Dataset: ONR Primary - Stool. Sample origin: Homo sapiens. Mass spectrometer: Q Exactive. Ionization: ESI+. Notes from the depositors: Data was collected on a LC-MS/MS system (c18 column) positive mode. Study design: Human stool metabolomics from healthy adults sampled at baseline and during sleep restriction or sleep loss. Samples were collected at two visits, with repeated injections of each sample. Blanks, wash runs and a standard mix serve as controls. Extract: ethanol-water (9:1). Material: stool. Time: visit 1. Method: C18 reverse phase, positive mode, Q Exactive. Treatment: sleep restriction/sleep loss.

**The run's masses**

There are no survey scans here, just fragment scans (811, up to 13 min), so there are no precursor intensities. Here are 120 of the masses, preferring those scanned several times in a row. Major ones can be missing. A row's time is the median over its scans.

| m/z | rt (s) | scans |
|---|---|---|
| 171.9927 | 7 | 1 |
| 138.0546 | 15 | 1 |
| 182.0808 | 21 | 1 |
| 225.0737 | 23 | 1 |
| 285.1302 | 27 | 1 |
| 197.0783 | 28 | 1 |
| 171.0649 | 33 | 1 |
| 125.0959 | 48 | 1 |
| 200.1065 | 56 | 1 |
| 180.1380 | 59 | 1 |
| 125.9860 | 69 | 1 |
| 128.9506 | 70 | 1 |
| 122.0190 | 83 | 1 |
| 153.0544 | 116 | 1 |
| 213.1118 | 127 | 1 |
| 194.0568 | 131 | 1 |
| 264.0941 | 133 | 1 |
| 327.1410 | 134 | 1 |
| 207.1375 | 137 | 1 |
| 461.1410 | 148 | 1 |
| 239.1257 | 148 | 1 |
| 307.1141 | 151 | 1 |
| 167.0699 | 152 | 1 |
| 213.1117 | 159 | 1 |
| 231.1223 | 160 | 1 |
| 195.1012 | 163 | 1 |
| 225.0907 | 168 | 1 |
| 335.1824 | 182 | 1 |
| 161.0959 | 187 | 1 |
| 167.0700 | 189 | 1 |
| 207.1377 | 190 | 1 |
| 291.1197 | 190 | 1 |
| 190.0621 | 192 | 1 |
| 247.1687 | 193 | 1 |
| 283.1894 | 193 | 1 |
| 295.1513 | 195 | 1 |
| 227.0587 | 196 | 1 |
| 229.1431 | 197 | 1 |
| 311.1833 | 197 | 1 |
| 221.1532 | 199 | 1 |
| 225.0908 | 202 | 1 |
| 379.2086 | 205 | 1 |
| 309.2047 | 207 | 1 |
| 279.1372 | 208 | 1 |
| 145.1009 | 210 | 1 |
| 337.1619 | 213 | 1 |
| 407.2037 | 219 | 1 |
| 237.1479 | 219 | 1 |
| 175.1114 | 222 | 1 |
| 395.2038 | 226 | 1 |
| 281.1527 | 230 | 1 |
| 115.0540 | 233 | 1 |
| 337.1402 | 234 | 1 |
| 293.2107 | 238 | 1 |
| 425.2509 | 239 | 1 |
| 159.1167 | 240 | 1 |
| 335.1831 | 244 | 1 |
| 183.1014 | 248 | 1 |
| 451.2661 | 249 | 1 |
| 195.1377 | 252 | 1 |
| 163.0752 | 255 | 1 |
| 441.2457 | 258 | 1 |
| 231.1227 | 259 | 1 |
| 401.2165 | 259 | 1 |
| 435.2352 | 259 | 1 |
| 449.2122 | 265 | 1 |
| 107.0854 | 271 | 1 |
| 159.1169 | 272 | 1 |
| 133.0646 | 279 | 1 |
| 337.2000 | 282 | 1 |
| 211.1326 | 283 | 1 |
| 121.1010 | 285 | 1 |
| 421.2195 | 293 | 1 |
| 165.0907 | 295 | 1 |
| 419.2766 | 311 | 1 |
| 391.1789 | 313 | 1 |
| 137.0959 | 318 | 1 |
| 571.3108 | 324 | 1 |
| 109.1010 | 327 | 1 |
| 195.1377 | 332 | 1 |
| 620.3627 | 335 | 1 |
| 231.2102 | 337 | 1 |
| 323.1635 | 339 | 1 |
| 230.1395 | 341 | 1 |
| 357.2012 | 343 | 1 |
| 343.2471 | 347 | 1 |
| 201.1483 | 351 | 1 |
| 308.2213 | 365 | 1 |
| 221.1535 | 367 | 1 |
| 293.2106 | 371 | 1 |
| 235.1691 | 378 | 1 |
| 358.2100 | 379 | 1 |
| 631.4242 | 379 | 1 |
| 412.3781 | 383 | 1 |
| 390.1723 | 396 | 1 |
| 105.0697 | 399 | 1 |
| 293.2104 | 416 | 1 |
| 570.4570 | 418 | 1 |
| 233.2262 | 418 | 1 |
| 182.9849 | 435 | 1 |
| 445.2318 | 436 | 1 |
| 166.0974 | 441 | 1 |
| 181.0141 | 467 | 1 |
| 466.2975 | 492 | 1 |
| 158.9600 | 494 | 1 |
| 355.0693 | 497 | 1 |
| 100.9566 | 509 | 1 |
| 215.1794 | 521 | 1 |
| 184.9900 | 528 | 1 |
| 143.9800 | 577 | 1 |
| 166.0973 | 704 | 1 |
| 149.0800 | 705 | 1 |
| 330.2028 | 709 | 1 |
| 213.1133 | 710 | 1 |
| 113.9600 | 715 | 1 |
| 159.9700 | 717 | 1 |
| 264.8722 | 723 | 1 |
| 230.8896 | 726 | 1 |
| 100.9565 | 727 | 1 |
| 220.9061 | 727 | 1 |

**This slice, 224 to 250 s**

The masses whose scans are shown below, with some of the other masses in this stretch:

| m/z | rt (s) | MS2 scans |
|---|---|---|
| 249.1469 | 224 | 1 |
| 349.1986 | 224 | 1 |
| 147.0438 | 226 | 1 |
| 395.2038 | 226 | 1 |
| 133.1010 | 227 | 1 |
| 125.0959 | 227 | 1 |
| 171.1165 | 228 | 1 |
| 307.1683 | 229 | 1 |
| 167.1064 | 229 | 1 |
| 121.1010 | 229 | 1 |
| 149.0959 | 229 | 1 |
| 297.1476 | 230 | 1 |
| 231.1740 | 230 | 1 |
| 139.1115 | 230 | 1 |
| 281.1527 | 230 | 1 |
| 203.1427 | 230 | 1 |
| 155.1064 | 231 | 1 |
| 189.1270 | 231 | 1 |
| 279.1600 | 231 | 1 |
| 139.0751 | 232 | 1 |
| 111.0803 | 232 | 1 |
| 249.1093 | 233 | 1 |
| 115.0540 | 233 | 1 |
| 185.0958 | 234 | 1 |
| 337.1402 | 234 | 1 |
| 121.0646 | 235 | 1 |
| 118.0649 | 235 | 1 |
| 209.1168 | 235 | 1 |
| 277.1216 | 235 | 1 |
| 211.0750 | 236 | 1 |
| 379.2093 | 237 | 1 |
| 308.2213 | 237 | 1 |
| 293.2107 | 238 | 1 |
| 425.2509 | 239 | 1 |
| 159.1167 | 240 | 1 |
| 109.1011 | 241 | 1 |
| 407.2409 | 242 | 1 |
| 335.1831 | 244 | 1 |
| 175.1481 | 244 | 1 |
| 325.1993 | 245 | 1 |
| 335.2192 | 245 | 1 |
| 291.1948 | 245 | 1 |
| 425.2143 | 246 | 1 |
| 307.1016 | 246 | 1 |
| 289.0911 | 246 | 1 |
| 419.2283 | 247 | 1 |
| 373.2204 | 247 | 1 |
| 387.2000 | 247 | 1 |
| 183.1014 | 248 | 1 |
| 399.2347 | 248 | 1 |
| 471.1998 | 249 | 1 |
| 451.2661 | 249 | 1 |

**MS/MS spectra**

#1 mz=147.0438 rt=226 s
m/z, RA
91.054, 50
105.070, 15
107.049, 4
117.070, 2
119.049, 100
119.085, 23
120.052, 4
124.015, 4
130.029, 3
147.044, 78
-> The ion is C9H7O2+.
Fragment ions: 91.054 = C7H7+ | 119.049 = C8H7O+ | 147.044 = C9H7O2+ precursor

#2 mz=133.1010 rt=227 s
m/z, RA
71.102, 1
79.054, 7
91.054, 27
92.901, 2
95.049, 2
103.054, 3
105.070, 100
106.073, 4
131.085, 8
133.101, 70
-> The ion is C10H13+.
Fragment ions: 79.054 = C6H7+ | 91.054 = C7H7+ | 105.070 = C8H9+ | 133.101 = C10H13+ precursor

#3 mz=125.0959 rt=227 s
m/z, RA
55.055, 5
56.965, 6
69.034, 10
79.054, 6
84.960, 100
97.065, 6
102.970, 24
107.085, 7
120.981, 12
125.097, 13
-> Likely formula C8H12O ([M+H]+, ion C8H13O+). Some main peaks are unassigned, so the spectrum may be mixed.

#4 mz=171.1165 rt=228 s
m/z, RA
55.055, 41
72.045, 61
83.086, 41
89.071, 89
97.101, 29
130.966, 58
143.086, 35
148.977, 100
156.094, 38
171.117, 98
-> The ion is C13H15+. This ion alone may not settle the call.

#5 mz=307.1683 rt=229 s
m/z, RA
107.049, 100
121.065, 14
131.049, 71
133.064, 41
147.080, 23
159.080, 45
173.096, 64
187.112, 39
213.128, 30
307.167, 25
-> The ion is C21H23O2+.
Fragment ions: 107.049 = C7H7O+ | 121.065 = C8H9O+ | 131.049 = C9H7O+ | 133.064 = C9H9O+ | 147.080 = C10H11O+ | 159.080 = C11H11O+ | 173.096 = C12H13O+ | 187.112 = C13H15O+ | 213.128 = C15H17O+ | 307.167 = C21H23O2+ precursor

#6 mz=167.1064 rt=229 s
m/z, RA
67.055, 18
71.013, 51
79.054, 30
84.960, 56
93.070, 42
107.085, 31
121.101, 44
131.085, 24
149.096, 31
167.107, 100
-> The ion is C10H15O2+.
Fragment ions: 67.055 = C5H7+ | 71.013 = C3H3O2+ | 79.054 = C6H7+ | 93.070 = C7H9+ | 107.085 = C8H11+ | 121.101 = C9H13+ | 131.085 = C10H11+ | 149.096 = C10H13O+ | 167.107 = C10H15O2+ precursor

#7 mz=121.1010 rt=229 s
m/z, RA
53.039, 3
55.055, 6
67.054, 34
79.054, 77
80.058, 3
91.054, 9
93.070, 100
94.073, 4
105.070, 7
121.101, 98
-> The ion is C9H13+.
Fragment ions: 55.055 = C4H7+ | 67.054 = C5H7+ | 79.054 = C6H7+ | 91.054 = C7H7+ | 93.070 = C7H9+ | 105.070 = C8H9+ | 121.101 = C9H13+ precursor

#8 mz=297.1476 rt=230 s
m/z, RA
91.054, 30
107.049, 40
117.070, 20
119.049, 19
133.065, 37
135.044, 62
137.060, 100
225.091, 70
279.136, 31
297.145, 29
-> The ion is C19H21O3+.
Fragment ions: 91.054 = C7H7+ | 107.049 = C7H7O+ | 117.070 = C9H9+ | 119.049 = C8H7O+ | 133.065 = C9H9O+ | 135.044 = C8H7O2+ | 137.060 = C8H9O2+ | 225.091 = C15H13O2+ | 297.145 = C19H21O3+ precursor

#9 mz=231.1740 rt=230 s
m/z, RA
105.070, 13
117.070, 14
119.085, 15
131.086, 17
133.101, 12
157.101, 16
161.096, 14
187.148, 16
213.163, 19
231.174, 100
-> The ion is C16H23O+.
Fragment ions: 105.070 = C8H9+ | 117.070 = C9H9+ | 119.085 = C9H11+ | 131.086 = C10H11+ | 133.101 = C10H13+ | 157.101 = C12H13+ | 161.096 = C11H13O+ | 187.148 = C14H19+ | 213.163 = C16H21+ | 231.174 = C16H23O+ precursor

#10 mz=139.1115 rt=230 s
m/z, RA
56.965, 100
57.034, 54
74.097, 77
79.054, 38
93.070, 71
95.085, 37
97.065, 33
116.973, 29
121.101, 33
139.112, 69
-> The ion is C9H15O+.
Structure candidates, most likely first: Trans,cis-2,6-Nonadienal, CCC=CCCC=CC=O as [M+H]+: 5% | 4-Hydroxynonenal, CCCCCC(O)C=CC=O as [M+H-H2O]+: 5% | 2-prop-2-enylcyclohexan-1-one, C=CCC1CCCCC1=O as [M+H]+: 3% | none of these: 87%
Fragment ions: 57.034 = C3H5O+ | 79.054 = C6H7+ | 93.070 = C7H9+ | 95.085 = C7H11+ | 97.065 = C6H9O+ | 121.101 = C9H13+ | 139.112 = C9H15O+ precursor

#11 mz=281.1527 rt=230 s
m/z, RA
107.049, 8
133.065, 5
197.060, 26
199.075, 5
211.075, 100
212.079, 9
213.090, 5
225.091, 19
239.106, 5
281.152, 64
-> The ion is C19H21O2+.
Fragment ions: 107.049 = C7H7O+ | 133.065 = C9H9O+ | 197.060 = C13H9O2+ | 199.075 = C13H11O2+ | 211.075 = C14H11O2+ | 213.090 = C14H13O2+ | 225.091 = C15H13O2+ | 239.106 = C16H15O2+ | 281.152 = C19H21O2+ precursor

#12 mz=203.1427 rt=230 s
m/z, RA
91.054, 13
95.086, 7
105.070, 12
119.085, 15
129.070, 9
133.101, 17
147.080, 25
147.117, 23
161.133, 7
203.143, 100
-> The ion is C14H19O+.
Fragment ions: 91.054 = C7H7+ | 95.086 = C7H11+ | 105.070 = C8H9+ | 119.085 = C9H11+ | 129.070 = C10H9+ | 133.101 = C10H13+ | 147.080 = C10H11O+ | 147.117 = C11H15+ | 161.133 = C12H17+ | 203.143 = C14H19O+ precursor

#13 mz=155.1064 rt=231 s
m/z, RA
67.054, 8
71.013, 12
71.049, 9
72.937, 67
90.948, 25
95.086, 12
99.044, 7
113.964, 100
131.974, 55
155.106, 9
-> Likely formula C9H14O2 ([M+H]+, ion C9H15O2+). Some main peaks are unassigned, so the spectrum may be mixed.

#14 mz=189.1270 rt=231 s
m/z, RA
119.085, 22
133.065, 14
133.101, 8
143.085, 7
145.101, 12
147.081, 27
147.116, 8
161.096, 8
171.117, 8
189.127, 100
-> The ion is C13H17O+.
Fragment ions: 119.085 = C9H11+ | 133.065 = C9H9O+ | 133.101 = C10H13+ | 143.085 = C11H11+ | 145.101 = C11H13+ | 147.081 = C10H11O+ | 147.116 = C11H15+ | 161.096 = C11H13O+ | 171.117 = C13H15+ | 189.127 = C13H17O+ precursor

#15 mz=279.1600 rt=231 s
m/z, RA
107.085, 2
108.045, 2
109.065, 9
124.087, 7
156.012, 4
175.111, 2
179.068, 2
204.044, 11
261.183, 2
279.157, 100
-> By mass alone: 109.065 C7H9O+, 107.085 C8H11+.

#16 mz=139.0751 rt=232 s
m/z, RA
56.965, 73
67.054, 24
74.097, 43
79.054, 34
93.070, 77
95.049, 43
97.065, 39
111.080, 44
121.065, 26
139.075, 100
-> The ion is C8H11O2+.
Fragment ions: 67.054 = C5H7+ | 79.054 = C6H7+ | 93.070 = C7H9+ | 95.049 = C6H7O+ | 97.065 = C6H9O+ | 111.080 = C7H11O+ | 121.065 = C8H9O+ | 139.075 = C8H11O2+ precursor

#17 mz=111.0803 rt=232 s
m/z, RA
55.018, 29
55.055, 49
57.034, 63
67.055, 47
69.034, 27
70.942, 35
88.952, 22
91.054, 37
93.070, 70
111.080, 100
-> Tentative composition C7H11O+.
Fragment ions: 55.018 = C3H3O+ | 55.055 = C4H7+ | 57.034 = C3H5O+ | 67.055 = C5H7+ | 69.034 = C4H5O+ | 93.070 = C7H9+ | 111.080 = C7H11O+ precursor

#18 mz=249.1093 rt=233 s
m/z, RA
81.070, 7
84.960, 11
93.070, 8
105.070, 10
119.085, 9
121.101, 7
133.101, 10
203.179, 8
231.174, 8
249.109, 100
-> Likely formula C12H18O4 ([M+Na]+, ion C12H18NaO4+). This scan alone may not settle the call.
Fragment ions: 81.070 = C6H9+ | 93.070 = C7H9+ | 105.070 = C8H9+ | 119.085 = C9H11+ | 121.101 = C9H13+ | 133.101 = C10H13+ | 249.109 = C12H18NaO4+ precursor

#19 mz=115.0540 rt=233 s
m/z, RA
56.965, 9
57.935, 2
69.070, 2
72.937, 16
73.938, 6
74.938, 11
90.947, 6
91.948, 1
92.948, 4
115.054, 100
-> The ion is C9H7+. This ion alone may not settle the call.

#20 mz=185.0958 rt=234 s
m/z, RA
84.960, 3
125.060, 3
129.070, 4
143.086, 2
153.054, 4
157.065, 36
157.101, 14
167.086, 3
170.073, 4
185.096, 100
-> The ion is C13H13O+.
Fragment ions: 129.070 = C10H9+ | 143.086 = C11H11+ | 157.065 = C11H9O+ | 157.101 = C12H13+ | 167.086 = C13H11+ | 170.073 = C12H10O+• | 185.096 = C13H13O+ precursor

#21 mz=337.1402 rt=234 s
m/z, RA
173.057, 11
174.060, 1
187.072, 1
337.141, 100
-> Tentative composition C19H22NaO4+. This scan alone may not settle the call.
Structure candidates for C19H22O4 [M+Na]+, most likely first: Menadiol dibutyrate, CCCC(=O)Oc1cc(C)c(OC(=O)CCC)c2ccccc12: 24% | none of these: 76%
Fragment ions: 173.057 = C9H10NaO2+ | 187.072 = C10H12NaO2+ | 337.141 = C19H22NaO4+ precursor

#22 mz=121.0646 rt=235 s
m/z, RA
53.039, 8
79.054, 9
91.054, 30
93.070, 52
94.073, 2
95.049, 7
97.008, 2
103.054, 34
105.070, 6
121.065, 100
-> The ion is C8H9O+.
Fragment ions: 53.039 = C4H5+ | 79.054 = C6H7+ | 91.054 = C7H7+ | 93.070 = C7H9+ | 95.049 = C6H7O+ | 103.054 = C8H7+ | 121.065 = C8H9O+ precursor

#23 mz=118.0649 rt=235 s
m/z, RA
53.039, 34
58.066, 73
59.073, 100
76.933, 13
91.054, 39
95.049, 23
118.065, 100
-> The ion is C8H8N+.

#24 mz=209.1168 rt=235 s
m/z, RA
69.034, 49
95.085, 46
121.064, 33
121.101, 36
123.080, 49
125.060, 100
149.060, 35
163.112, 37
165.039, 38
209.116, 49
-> The ion is C12H17O3+.
Fragment ions: 69.034 = C4H5O+ | 95.085 = C7H11+ | 121.064 = C8H9O+ | 121.101 = C9H13+ | 123.080 = C8H11O+ | 125.060 = C7H9O2+ | 149.060 = C9H9O2+ | 163.112 = C11H15O+ | 209.116 = C12H17O3+ precursor

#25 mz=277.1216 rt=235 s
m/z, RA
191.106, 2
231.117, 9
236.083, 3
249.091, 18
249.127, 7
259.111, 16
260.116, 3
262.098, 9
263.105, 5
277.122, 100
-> The ion is C19H17O2+.
Fragment ions: 231.117 = C18H15+ | 236.083 = C16H12O2+• | 249.091 = C17H13O2+ | 249.127 = C18H17O+ | 259.111 = C19H15O+ | 262.098 = C18H14O2+• | 277.122 = C19H17O2+ precursor

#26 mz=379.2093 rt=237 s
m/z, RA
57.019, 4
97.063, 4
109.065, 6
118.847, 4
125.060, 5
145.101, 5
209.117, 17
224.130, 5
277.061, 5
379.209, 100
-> By mass alone: 145.101 C11H13+, 125.060 C7H9O2+, 109.065 C7H9O+.

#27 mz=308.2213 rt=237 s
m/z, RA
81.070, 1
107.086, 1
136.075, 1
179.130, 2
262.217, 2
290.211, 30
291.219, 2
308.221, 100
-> Likely formula C18H29NO3 ([M+H]+, ion C18H30NO3+).
Structure candidates for C18H29NO3 [M+H]+, most likely first: 1-hydroxy-12-(5-hydroxy-6-methylpyridin-2-yl)dodecan-6-one, Cc1nc(CCCCCCC(=O)CCCCCO)ccc1O: 6% | 12-(4-hydroxyanilino)dodecanoic acid, O=C(O)CCCCCCCCCCCNc1ccc(O)cc1: 4% | O=C(O)CC1(CN2CC3(CCCCC3)CC2=O)CCCCC1: 3% | none of these: 87%
Fragment ions: 262.217 = C17H28NO+ | 290.211 = C18H28NO2+ | 308.221 = C18H30NO3+ precursor

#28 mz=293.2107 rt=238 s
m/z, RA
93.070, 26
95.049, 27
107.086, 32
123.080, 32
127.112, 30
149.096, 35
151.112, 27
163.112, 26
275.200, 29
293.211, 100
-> The ion is C18H29O3+.
Fragment ions: 93.070 = C7H9+ | 95.049 = C6H7O+ | 107.086 = C8H11+ | 123.080 = C8H11O+ | 127.112 = C8H15O+ | 149.096 = C10H13O+ | 151.112 = C10H15O+ | 163.112 = C11H15O+ | 275.200 = C18H27O2+ | 293.211 = C18H29O3+ precursor

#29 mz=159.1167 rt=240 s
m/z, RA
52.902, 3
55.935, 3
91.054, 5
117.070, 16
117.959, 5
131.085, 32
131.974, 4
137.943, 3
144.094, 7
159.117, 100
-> The ion is C12H15+.
Fragment ions: 91.054 = C7H7+ | 117.070 = C9H9+ | 131.085 = C10H11+ | 144.094 = C11H12+• | 159.117 = C12H15+ precursor

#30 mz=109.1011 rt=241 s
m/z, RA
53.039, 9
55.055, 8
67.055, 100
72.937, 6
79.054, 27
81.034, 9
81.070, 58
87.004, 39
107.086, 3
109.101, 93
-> The ion is C8H13+.
Fragment ions: 53.039 = C4H5+ | 55.055 = C4H7+ | 67.055 = C5H7+ | 79.054 = C6H7+ | 81.070 = C6H9+ | 109.101 = C8H13+ precursor

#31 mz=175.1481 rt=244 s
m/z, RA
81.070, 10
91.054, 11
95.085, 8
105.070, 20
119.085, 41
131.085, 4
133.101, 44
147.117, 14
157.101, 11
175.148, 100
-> The ion is C13H19+.
Structure candidates for C13H20O [M+H-H2O]+, most likely first: 2,5,5-trimethyl-1,3,6,7-tetrahydronaphthalen-2-ol, CC1(O)CC=C2C(=CCCC2(C)C)C1: 12% | CC1=CC2=CC(O)CC(C)(C)C2CC1 (in silico): 3% | none of these: 85%
Fragment ions: 81.070 = C6H9+ | 91.054 = C7H7+ | 95.085 = C7H11+ | 105.070 = C8H9+ | 119.085 = C9H11+ | 131.085 = C10H11+ | 133.101 = C10H13+ | 147.117 = C11H15+ | 175.148 = C13H19+ precursor

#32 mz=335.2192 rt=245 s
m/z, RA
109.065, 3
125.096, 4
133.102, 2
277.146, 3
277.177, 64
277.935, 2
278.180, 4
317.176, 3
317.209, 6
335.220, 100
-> Likely formula C18H32O4 ([M+Na]+, ion C18H32NaO4+).
Fragment ions: 109.065 = C7H9O+ | 125.096 = C8H13O+ | 277.177 = C15H26NaO3+ | 317.209 = C18H30NaO3+ | 335.220 = C18H32NaO4+ precursor

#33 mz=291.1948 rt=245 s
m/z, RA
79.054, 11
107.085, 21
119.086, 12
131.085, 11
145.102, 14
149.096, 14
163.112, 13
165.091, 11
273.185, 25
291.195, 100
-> The ion is C18H27O3+.
Fragment ions: 79.054 = C6H7+ | 107.085 = C8H11+ | 119.086 = C9H11+ | 131.085 = C10H11+ | 145.102 = C11H13+ | 149.096 = C10H13O+ | 163.112 = C11H15O+ | 165.091 = C10H13O2+ | 273.185 = C18H25O2+ | 291.195 = C18H27O3+ precursor

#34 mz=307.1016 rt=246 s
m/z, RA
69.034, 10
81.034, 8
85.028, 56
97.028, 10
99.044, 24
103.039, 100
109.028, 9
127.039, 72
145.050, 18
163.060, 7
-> The ion is C12H19O9+.
Fragment ions: 69.034 = C4H5O+ | 81.034 = C5H5O+ | 85.028 = C4H5O2+ | 97.028 = C5H5O2+ | 99.044 = C5H7O2+ | 103.039 = C4H7O3+ | 109.028 = C6H5O2+ | 127.039 = C6H7O3+ | 145.050 = C6H9O4+ | 163.060 = C6H11O5+

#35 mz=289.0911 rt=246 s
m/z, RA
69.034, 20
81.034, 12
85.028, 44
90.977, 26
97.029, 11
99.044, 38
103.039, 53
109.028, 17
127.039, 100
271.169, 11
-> The ion is C12H17O8+.
Fragment ions: 69.034 = C4H5O+ | 81.034 = C5H5O+ | 85.028 = C4H5O2+ | 97.029 = C5H5O2+ | 99.044 = C5H7O2+ | 103.039 = C4H7O3+ | 109.028 = C6H5O2+ | 127.039 = C6H7O3+

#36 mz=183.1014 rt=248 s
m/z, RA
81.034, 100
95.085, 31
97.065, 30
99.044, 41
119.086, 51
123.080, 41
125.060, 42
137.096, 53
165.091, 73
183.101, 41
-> The ion is C10H15O3+.
Fragment ions: 81.034 = C5H5O+ | 95.085 = C7H11+ | 97.065 = C6H9O+ | 99.044 = C5H7O2+ | 119.086 = C9H11+ | 123.080 = C8H11O+ | 125.060 = C7H9O2+ | 137.096 = C9H13O+ | 165.091 = C10H13O2+ | 183.101 = C10H15O3+ precursor

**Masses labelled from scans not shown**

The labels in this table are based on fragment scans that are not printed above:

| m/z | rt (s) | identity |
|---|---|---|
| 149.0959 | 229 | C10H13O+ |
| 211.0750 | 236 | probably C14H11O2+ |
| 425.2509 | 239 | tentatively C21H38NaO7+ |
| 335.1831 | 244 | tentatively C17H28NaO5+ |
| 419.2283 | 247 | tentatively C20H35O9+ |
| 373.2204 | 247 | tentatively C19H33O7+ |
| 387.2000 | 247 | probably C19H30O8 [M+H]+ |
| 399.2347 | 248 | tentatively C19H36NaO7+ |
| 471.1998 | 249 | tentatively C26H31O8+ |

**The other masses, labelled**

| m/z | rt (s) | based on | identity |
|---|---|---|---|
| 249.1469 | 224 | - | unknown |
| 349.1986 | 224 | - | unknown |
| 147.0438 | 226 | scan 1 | C9H7O2+ |
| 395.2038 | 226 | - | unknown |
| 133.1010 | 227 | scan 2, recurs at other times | C10H13+ (perhaps background, or a peak's tail) |
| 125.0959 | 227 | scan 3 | probably C8H12O [M+H]+ (the spectrum may be mixed) |
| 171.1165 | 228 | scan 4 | probably C13H15+ |
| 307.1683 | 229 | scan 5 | C21H23O2+ |
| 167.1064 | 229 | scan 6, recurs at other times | C10H15O2+ (perhaps background, or a peak's tail) |
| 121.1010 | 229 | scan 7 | C9H13+ |
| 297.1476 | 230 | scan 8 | C19H21O3+ |
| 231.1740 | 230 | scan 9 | C16H23O+ |
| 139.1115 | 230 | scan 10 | C9H15O+ |
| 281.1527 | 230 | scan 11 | C19H21O2+ |
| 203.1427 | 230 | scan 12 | C14H19O+ |
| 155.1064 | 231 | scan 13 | probably C9H14O2 [M+H]+ (the spectrum may be mixed) |
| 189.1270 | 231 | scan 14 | C13H17O+ |
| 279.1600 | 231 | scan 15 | unknown |
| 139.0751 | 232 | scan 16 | C8H11O2+ |
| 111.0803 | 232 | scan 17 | tentatively C7H11O+ |
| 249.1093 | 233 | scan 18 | probably C12H18O4 [M+Na]+ |
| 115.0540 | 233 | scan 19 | probably C9H7+ |
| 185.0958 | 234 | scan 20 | C13H13O+ |
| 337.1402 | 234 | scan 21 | tentatively C19H22NaO4+ |
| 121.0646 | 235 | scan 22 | C8H9O+ |
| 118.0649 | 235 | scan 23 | probably C8H8N+ |
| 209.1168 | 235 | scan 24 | C12H17O3+ |
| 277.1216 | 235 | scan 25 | C19H17O2+ |
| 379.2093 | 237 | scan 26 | unknown |
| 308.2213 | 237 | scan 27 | probably C18H29NO3 [M+H]+ |
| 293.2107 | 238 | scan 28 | C18H29O3+ |
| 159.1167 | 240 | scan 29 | C12H15+ |
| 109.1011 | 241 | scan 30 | C8H13+ |
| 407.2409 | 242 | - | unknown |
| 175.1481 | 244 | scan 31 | C13H19+ |
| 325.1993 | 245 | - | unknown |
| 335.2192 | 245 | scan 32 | probably C18H32O4 [M+Na]+ |
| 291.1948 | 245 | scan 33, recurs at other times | C18H27O3+ (perhaps background, or a peak's tail) |
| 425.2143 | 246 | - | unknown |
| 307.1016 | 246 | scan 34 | C12H19O9+ |
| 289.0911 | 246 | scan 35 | C12H17O8+ |
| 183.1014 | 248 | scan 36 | C10H15O3+ |
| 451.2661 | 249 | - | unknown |